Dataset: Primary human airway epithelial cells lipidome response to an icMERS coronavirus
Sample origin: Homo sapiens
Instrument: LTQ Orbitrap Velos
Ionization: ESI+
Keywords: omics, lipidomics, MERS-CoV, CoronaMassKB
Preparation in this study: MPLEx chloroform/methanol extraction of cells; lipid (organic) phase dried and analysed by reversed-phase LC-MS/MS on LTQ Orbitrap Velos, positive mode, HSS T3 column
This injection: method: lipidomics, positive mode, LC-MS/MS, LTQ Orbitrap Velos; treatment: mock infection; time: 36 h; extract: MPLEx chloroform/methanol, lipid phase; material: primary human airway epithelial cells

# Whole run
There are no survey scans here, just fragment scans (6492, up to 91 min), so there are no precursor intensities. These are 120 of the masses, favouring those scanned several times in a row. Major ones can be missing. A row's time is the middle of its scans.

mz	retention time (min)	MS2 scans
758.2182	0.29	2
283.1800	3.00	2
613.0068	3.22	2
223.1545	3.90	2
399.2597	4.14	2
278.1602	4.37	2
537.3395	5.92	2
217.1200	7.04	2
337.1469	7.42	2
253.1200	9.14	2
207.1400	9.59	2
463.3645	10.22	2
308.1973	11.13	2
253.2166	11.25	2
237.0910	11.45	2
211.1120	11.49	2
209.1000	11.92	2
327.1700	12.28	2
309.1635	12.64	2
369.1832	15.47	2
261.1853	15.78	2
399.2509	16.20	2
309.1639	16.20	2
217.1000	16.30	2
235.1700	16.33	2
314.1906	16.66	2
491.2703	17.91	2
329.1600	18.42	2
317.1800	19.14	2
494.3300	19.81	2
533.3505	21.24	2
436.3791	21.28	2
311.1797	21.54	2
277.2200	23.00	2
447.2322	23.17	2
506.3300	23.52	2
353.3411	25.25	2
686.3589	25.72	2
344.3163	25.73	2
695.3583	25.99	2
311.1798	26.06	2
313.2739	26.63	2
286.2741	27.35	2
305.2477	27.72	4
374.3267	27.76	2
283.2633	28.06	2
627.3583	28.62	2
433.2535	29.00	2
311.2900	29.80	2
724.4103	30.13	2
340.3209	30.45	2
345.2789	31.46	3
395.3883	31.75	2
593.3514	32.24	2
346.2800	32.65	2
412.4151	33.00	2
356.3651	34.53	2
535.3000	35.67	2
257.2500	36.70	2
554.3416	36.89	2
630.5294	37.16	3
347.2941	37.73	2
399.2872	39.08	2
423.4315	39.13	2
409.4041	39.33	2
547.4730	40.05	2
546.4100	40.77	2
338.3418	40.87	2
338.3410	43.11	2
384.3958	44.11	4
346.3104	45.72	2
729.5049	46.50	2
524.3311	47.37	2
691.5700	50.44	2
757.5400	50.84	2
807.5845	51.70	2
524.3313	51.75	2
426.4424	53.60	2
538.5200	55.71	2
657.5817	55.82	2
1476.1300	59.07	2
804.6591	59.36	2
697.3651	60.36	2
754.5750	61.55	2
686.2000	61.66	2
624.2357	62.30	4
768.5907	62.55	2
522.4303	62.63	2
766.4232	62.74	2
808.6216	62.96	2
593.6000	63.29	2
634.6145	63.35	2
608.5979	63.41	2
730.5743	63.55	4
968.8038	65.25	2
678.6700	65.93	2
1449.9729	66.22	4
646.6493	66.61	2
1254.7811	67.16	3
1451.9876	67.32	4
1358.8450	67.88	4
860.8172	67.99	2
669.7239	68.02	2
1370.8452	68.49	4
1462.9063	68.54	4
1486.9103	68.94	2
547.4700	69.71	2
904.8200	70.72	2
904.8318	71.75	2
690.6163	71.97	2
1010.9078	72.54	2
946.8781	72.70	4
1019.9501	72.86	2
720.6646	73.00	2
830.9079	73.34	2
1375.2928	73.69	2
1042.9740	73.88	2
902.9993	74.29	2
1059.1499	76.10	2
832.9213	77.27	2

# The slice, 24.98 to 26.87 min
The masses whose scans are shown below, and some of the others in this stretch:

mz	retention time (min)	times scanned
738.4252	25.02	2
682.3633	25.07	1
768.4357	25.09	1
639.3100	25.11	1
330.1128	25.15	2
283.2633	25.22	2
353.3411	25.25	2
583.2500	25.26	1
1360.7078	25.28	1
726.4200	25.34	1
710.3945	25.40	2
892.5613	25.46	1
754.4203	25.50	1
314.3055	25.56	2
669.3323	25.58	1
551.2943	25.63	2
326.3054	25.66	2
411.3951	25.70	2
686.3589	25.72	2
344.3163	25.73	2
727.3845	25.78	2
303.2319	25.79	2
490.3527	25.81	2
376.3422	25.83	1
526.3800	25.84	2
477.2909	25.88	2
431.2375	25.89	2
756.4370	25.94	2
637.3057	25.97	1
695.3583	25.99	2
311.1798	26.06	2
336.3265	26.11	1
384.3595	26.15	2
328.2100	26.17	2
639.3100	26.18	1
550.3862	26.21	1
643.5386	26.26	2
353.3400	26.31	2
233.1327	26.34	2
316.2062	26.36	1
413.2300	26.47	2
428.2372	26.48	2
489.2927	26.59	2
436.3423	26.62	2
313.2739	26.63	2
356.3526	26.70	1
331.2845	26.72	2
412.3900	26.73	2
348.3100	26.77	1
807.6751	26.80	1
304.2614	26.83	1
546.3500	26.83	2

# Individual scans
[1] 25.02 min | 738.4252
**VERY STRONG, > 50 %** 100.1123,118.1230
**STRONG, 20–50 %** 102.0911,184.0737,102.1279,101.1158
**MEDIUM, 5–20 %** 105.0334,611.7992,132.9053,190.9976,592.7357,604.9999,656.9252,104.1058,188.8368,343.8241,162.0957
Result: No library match. Ranked ion formulas (unconfirmed): C35H64NO15+ 0.12. Low-mass fragments fit 118.1230 C6H16NO+, 102.1279 C6H16N+, 100.1123 C6H14N+.

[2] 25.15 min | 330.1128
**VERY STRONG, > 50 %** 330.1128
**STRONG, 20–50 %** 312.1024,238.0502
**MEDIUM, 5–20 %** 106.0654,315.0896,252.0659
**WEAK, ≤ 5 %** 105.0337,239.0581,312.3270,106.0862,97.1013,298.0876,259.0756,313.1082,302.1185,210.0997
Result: Tentatively Solvent Violet 13, Cc1ccc(Nc2ccc(O)c3c2C(=O)c2ccccc2C3=O)cc1 (C21H15NO3, [M+H]+). Class: Anthracenes.
Assigned peaks: 105.0337 = C7H5O+ | 106.0654 = C7H8N+ | 238.0502 = C14H8NO3+ loss of C7H8 | 252.0659 = C15H10NO3+ loss of C6H6 | 312.1024 = C21H14NO2+ loss of H2O | 315.0896 = C20H13NO3+• | 330.1128 = C21H16NO3+ precursor
Chance of each structure for C21H15NO3 [M+H]+: 0.69 Solvent Violet 13, Cc1ccc(Nc2ccc(O)c3c2C(=O)c2ccccc2C3=O)cc1 | 0.04 1-hydroxy-2-(4-methylanilino)anthracene-9,10-dione, Cc1ccc(Nc2ccc3c(c2O)C(=O)c2ccccc2C3=O)cc1 | 0.04 1-hydroxy-4-(2-methylanilino)anthracene-9,10-dione, Cc1ccccc1Nc1ccc(O)c2c1C(=O)c1ccccc1C2=O | 0.23 something else

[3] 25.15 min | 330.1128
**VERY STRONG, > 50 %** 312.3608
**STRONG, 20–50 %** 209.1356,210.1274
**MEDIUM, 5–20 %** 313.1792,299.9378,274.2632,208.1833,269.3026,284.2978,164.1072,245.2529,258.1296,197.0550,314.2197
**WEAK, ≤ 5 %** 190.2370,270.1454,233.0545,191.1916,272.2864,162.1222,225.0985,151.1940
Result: Composition C21H16NO3+; not identified further. This scan alone may not settle the call.

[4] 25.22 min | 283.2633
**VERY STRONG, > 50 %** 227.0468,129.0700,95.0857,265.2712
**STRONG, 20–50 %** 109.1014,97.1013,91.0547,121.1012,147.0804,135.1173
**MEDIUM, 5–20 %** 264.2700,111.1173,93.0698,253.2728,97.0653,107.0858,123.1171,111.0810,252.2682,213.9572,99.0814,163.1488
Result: Tentative composition C18H35O2+.
Assigned peaks: 91.0547 = C7H7+ | 93.0698 = C7H9+ | 95.0857 = C7H11+ | 97.0653 = C6H9O+ | 97.1013 = C7H13+ | 99.0814 = C6H11O+ | 107.0858 = C8H11+ | 109.1014 = C8H13+ | 111.0810 = C7H11O+ | 111.1173 = C8H15+ | 121.1012 = C9H13+ | 123.1171 = C9H15+ | 135.1173 = C10H15+

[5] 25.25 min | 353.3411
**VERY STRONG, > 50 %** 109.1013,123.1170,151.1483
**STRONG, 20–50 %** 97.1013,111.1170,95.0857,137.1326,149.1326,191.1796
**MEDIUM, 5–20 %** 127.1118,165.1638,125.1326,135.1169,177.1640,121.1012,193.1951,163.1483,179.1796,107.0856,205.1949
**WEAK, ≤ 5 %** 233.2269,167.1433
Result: Ion C23H45O2+, likely [M+H]+ of C23H44O2; structure open.
Assigned peaks: 95.0857 = C7H11+ | 97.1013 = C7H13+ | 107.0856 = C8H11+ | 109.1013 = C8H13+ | 111.1170 = C8H15+ | 121.1012 = C9H13+ | 123.1170 = C9H15+ | 125.1326 = C9H17+ | 127.1118 = C8H15O+ | 135.1169 = C10H15+ | 137.1326 = C10H17+ | 149.1326 = C11H17+ | 151.1483 = C11H19+ | 163.1483 = C12H19+ | 165.1638 = C12H21+ | 177.1640 = C13H21+ | 179.1796 = C13H23+ | 191.1796 = C14H23+ | 193.1951 = C14H25+

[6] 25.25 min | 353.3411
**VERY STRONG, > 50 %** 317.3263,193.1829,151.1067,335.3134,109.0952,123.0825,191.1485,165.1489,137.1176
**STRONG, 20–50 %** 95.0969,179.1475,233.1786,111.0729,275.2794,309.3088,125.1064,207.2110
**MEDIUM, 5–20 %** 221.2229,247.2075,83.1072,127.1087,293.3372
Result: Composition C23H45O2+; not identified further. This scan alone may not settle the call. Some main peaks are unassigned, so the spectrum may be mixed.

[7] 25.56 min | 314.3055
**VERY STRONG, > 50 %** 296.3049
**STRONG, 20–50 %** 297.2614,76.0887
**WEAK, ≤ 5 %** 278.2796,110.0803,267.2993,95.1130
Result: Composition C19H40NO2+; not identified further. Some main peaks are unassigned, so the spectrum may be mixed.

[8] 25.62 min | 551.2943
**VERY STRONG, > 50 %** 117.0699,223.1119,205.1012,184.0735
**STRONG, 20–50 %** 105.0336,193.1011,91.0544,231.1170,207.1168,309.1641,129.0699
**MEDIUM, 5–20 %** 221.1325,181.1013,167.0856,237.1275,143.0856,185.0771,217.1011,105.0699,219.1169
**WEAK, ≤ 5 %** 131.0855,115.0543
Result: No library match. No formula scored well. Low-mass fragments fit 143.0856 C11H11+, 129.0699 C10H9+, 117.0699 C9H9+, 105.0699 C8H9+, 91.0544 C7H7+.

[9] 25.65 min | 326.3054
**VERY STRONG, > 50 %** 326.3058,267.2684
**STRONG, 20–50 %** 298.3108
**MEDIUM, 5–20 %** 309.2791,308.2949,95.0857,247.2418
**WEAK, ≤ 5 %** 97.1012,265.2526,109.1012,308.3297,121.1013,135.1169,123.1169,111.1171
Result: Ion C20H40NO2+, likely [M+H]+ of C20H39NO2; structure open.
Assigned peaks: 95.0857 = C7H11+ | 97.1012 = C7H13+ | 109.1012 = C8H13+ | 247.2418 = C18H31+ | 265.2526 = C18H33O+ loss of C2H7NO | 267.2684 = C18H35O+ loss of C2H5NO | 298.3108 = C19H40NO+ loss of CO | 308.2949 = C20H38NO+ loss of H2O | 309.2791 = C20H37O2+ loss of NH3 | 326.3058 = C20H40NO2+ precursor
Chance of each structure for C20H39NO2 [M+H]+: 0.21 N-(2-oxoethyl)octadecanamide, CCCCCCCCCCCCCCCCCC(=O)NCC=O | 0.79 something else

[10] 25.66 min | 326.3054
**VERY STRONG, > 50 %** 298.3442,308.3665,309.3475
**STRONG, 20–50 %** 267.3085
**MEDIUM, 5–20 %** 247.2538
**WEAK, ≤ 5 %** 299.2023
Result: Composition C20H40NO2+; not identified further. Some main peaks are unassigned, so the spectrum may be mixed.

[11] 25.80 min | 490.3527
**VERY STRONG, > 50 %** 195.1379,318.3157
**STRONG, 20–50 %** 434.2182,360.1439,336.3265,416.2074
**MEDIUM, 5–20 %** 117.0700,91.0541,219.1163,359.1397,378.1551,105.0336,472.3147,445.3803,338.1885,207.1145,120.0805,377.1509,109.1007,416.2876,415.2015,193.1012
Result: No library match. No formula scored well. Low-mass fragments fit 120.0805 C8H10N+, 117.0700 C9H9+, 109.1007 C8H13+, 91.0541 C7H7+.

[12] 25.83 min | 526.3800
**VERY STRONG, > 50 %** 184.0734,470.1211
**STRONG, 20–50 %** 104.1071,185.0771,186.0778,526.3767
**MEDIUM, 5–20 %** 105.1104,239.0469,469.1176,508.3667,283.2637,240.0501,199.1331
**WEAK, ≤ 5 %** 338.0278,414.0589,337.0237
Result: Tentative composition C26H55NO7P+. The selected precursor is its M+2 isotope peak.

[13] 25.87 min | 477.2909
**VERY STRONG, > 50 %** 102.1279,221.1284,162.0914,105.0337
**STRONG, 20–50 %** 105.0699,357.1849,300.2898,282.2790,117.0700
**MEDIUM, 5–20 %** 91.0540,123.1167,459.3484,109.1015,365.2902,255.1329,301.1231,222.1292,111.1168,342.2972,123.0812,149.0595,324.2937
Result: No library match. No formula scored well. Low-mass fragments fit 123.1167 C9H15+, 123.0812 C8H11O+, 117.0700 C9H9+, 111.1168 C8H15+, 109.1015 C8H13+, 105.0699 C8H9+, 102.1279 C6H16N+, 91.0540 C7H7+.

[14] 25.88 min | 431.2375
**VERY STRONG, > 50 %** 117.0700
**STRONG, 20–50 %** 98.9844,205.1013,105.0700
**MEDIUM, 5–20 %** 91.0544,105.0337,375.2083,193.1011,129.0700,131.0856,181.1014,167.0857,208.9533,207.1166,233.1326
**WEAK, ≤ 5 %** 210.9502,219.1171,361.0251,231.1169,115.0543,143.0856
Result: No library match. No formula scored well. Low-mass fragments fit 131.0856 C10H11+, 129.0700 C10H9+, 117.0700 C9H9+, 105.0700 C8H9+, 91.0544 C7H7+.

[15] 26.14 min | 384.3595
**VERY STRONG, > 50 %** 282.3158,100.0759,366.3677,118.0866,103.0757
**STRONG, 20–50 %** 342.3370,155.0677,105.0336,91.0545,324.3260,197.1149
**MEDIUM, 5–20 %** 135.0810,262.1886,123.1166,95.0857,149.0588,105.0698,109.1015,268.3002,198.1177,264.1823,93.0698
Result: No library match. No formula scored well. Low-mass fragments fit 135.0810 C9H11O+, 123.1166 C9H15+, 118.0866 C5H12NO2+, 109.1015 C8H13+, 105.0698 C8H9+, 103.0757 C5H11O2+, 100.0759 C5H10NO+, 95.0857 C7H11+, 93.0698 C7H9+, 91.0545 C7H7+.

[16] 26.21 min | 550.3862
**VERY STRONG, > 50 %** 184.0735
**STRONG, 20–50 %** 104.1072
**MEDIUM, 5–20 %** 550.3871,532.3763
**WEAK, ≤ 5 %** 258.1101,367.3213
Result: LPC 20:1, C28H56NO7P, [M+H]+; lysophosphatidylcholine by its class-specific fragments. Double-bond position and branching are not determined.
Assigned peaks: 104.1072 = C5H14NO+ | 184.0735 = C5H15NO4P+ | 532.3763 = C28H55NO6P+ loss of H2O | 550.3871 = C28H57NO7P+ precursor

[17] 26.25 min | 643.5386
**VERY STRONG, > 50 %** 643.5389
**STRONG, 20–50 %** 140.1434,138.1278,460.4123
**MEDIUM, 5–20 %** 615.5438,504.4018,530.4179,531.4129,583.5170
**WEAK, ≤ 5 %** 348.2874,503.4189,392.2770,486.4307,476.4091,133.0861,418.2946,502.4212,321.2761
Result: Tentative composition C38H72N2NaO4+.
Assigned peaks: 138.1278 = C9H16N+ | 140.1434 = C9H18N+ | 348.2874 = C20H39NNaO2+ | 392.2770 = C21H39NNaO4+ | 460.4123 = C28H55NNaO2+ | 504.4018 = C29H55NNaO4+ | 530.4179 = C31H57NNaO4+ | 531.4129 = C30H56N2NaO4+ | 583.5170 = C36H68N2NaO2+ loss of C2H4O2 | 615.5438 = C37H72N2NaO3+ loss of CO | 643.5389 = C38H72N2NaO4+ precursor

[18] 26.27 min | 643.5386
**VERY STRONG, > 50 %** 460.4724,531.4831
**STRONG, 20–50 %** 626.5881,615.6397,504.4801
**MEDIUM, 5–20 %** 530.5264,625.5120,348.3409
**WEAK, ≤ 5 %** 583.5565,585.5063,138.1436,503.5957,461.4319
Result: Tentative composition C38H72N2NaO4+. This scan alone may not settle the call.

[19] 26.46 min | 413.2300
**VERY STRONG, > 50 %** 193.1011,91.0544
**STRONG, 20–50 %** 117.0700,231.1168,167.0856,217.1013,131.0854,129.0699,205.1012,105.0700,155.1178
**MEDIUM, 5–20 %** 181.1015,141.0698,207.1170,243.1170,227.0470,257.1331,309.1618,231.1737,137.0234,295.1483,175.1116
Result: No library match. No formula scored well. Low-mass fragments fit 141.0698 C11H9+, 131.0854 C10H11+, 129.0699 C10H9+, 117.0700 C9H9+, 105.0700 C8H9+, 91.0544 C7H7+.

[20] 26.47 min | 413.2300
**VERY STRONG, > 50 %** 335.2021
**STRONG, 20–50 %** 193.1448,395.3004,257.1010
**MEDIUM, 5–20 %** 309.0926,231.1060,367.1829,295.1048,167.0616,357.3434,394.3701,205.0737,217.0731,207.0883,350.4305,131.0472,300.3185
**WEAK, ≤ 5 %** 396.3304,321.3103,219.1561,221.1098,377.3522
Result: Tentative composition C23H34NaO5+.

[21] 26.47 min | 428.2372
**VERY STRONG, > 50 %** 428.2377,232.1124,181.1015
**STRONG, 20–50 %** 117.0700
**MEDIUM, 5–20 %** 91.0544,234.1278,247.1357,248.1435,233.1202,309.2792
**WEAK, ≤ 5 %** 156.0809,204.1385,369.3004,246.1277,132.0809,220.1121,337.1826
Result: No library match. Ranked ion formulas (unconfirmed): C24H34N3O2S+ 0.22. Low-mass fragments fit 156.0809 C11H10N+, 117.0700 C9H9+, 91.0544 C7H7+.

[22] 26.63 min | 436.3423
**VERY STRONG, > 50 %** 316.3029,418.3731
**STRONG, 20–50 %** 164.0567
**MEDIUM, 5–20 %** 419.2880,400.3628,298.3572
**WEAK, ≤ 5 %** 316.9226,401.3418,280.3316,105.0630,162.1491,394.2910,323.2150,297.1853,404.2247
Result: Composition C26H46NO4+; not identified further. This scan alone may not settle the call. Some main peaks are unassigned, so the spectrum may be mixed.

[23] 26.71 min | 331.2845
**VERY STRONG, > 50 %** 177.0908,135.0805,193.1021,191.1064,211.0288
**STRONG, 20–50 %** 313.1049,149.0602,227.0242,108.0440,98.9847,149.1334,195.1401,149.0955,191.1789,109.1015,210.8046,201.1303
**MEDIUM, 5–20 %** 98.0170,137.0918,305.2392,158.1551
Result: Tentative composition C19H39O4+.

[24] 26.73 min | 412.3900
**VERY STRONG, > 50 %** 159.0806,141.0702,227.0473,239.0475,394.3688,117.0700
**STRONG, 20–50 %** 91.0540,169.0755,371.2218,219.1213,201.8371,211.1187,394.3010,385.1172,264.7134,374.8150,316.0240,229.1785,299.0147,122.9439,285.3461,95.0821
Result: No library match. No formula scored well. Low-mass fragments fit 141.0702 C11H9+, 117.0700 C9H9+, 91.0540 C7H7+.

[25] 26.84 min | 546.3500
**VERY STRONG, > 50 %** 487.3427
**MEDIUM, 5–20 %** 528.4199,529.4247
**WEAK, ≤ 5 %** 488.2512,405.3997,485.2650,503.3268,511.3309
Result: Tentatively the lipid LPC 18:0 (C26H54NO7P, [M+Na]+). This scan alone may not settle the call.

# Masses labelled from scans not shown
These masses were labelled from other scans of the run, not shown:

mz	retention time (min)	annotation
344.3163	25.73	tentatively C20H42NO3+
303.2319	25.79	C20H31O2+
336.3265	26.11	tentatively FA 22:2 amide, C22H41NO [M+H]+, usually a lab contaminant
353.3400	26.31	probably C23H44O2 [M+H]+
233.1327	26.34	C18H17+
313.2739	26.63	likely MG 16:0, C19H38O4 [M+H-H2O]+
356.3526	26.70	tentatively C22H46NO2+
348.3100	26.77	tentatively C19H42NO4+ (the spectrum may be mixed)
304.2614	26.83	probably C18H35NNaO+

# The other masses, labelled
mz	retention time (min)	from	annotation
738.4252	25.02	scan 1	unknown
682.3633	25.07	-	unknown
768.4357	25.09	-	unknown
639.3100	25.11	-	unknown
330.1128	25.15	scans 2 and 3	tentatively Solvent Violet 13, C21H15NO3 [M+H]+
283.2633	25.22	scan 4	tentatively C18H35O2+
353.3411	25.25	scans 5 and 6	probably C23H44O2 [M+H]+
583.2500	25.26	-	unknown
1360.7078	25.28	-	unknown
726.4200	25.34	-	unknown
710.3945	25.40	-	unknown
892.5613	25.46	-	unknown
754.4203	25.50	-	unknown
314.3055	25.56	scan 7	probably C19H40NO2+ (the spectrum may be mixed)
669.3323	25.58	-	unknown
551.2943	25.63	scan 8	unknown
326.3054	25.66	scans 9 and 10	probably C20H39NO2 [M+H]+
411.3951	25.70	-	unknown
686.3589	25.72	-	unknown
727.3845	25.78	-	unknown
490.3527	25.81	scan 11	unknown
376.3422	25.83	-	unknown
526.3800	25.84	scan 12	perhaps an isotope peak of C26H55NO7P+
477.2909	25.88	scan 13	unknown
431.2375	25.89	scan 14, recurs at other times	unknown (perhaps background, or a peak's tail)
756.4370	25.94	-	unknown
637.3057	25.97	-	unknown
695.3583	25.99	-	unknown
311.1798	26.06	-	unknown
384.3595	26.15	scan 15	unknown
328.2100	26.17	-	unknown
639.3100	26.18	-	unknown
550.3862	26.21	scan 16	LPC 20:1, C28H56NO7P [M+H]+
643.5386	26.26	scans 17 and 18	tentatively C38H72N2NaO4+
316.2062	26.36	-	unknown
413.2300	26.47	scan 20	tentatively C23H34NaO5+
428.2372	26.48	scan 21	unknown
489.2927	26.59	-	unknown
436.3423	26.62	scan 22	probably C26H46NO4+ (the spectrum may be mixed)
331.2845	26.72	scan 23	tentatively C19H39O4+
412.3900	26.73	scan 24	unknown
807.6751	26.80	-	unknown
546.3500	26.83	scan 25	tentatively LPC 18:0, C26H54NO7P [M+Na]+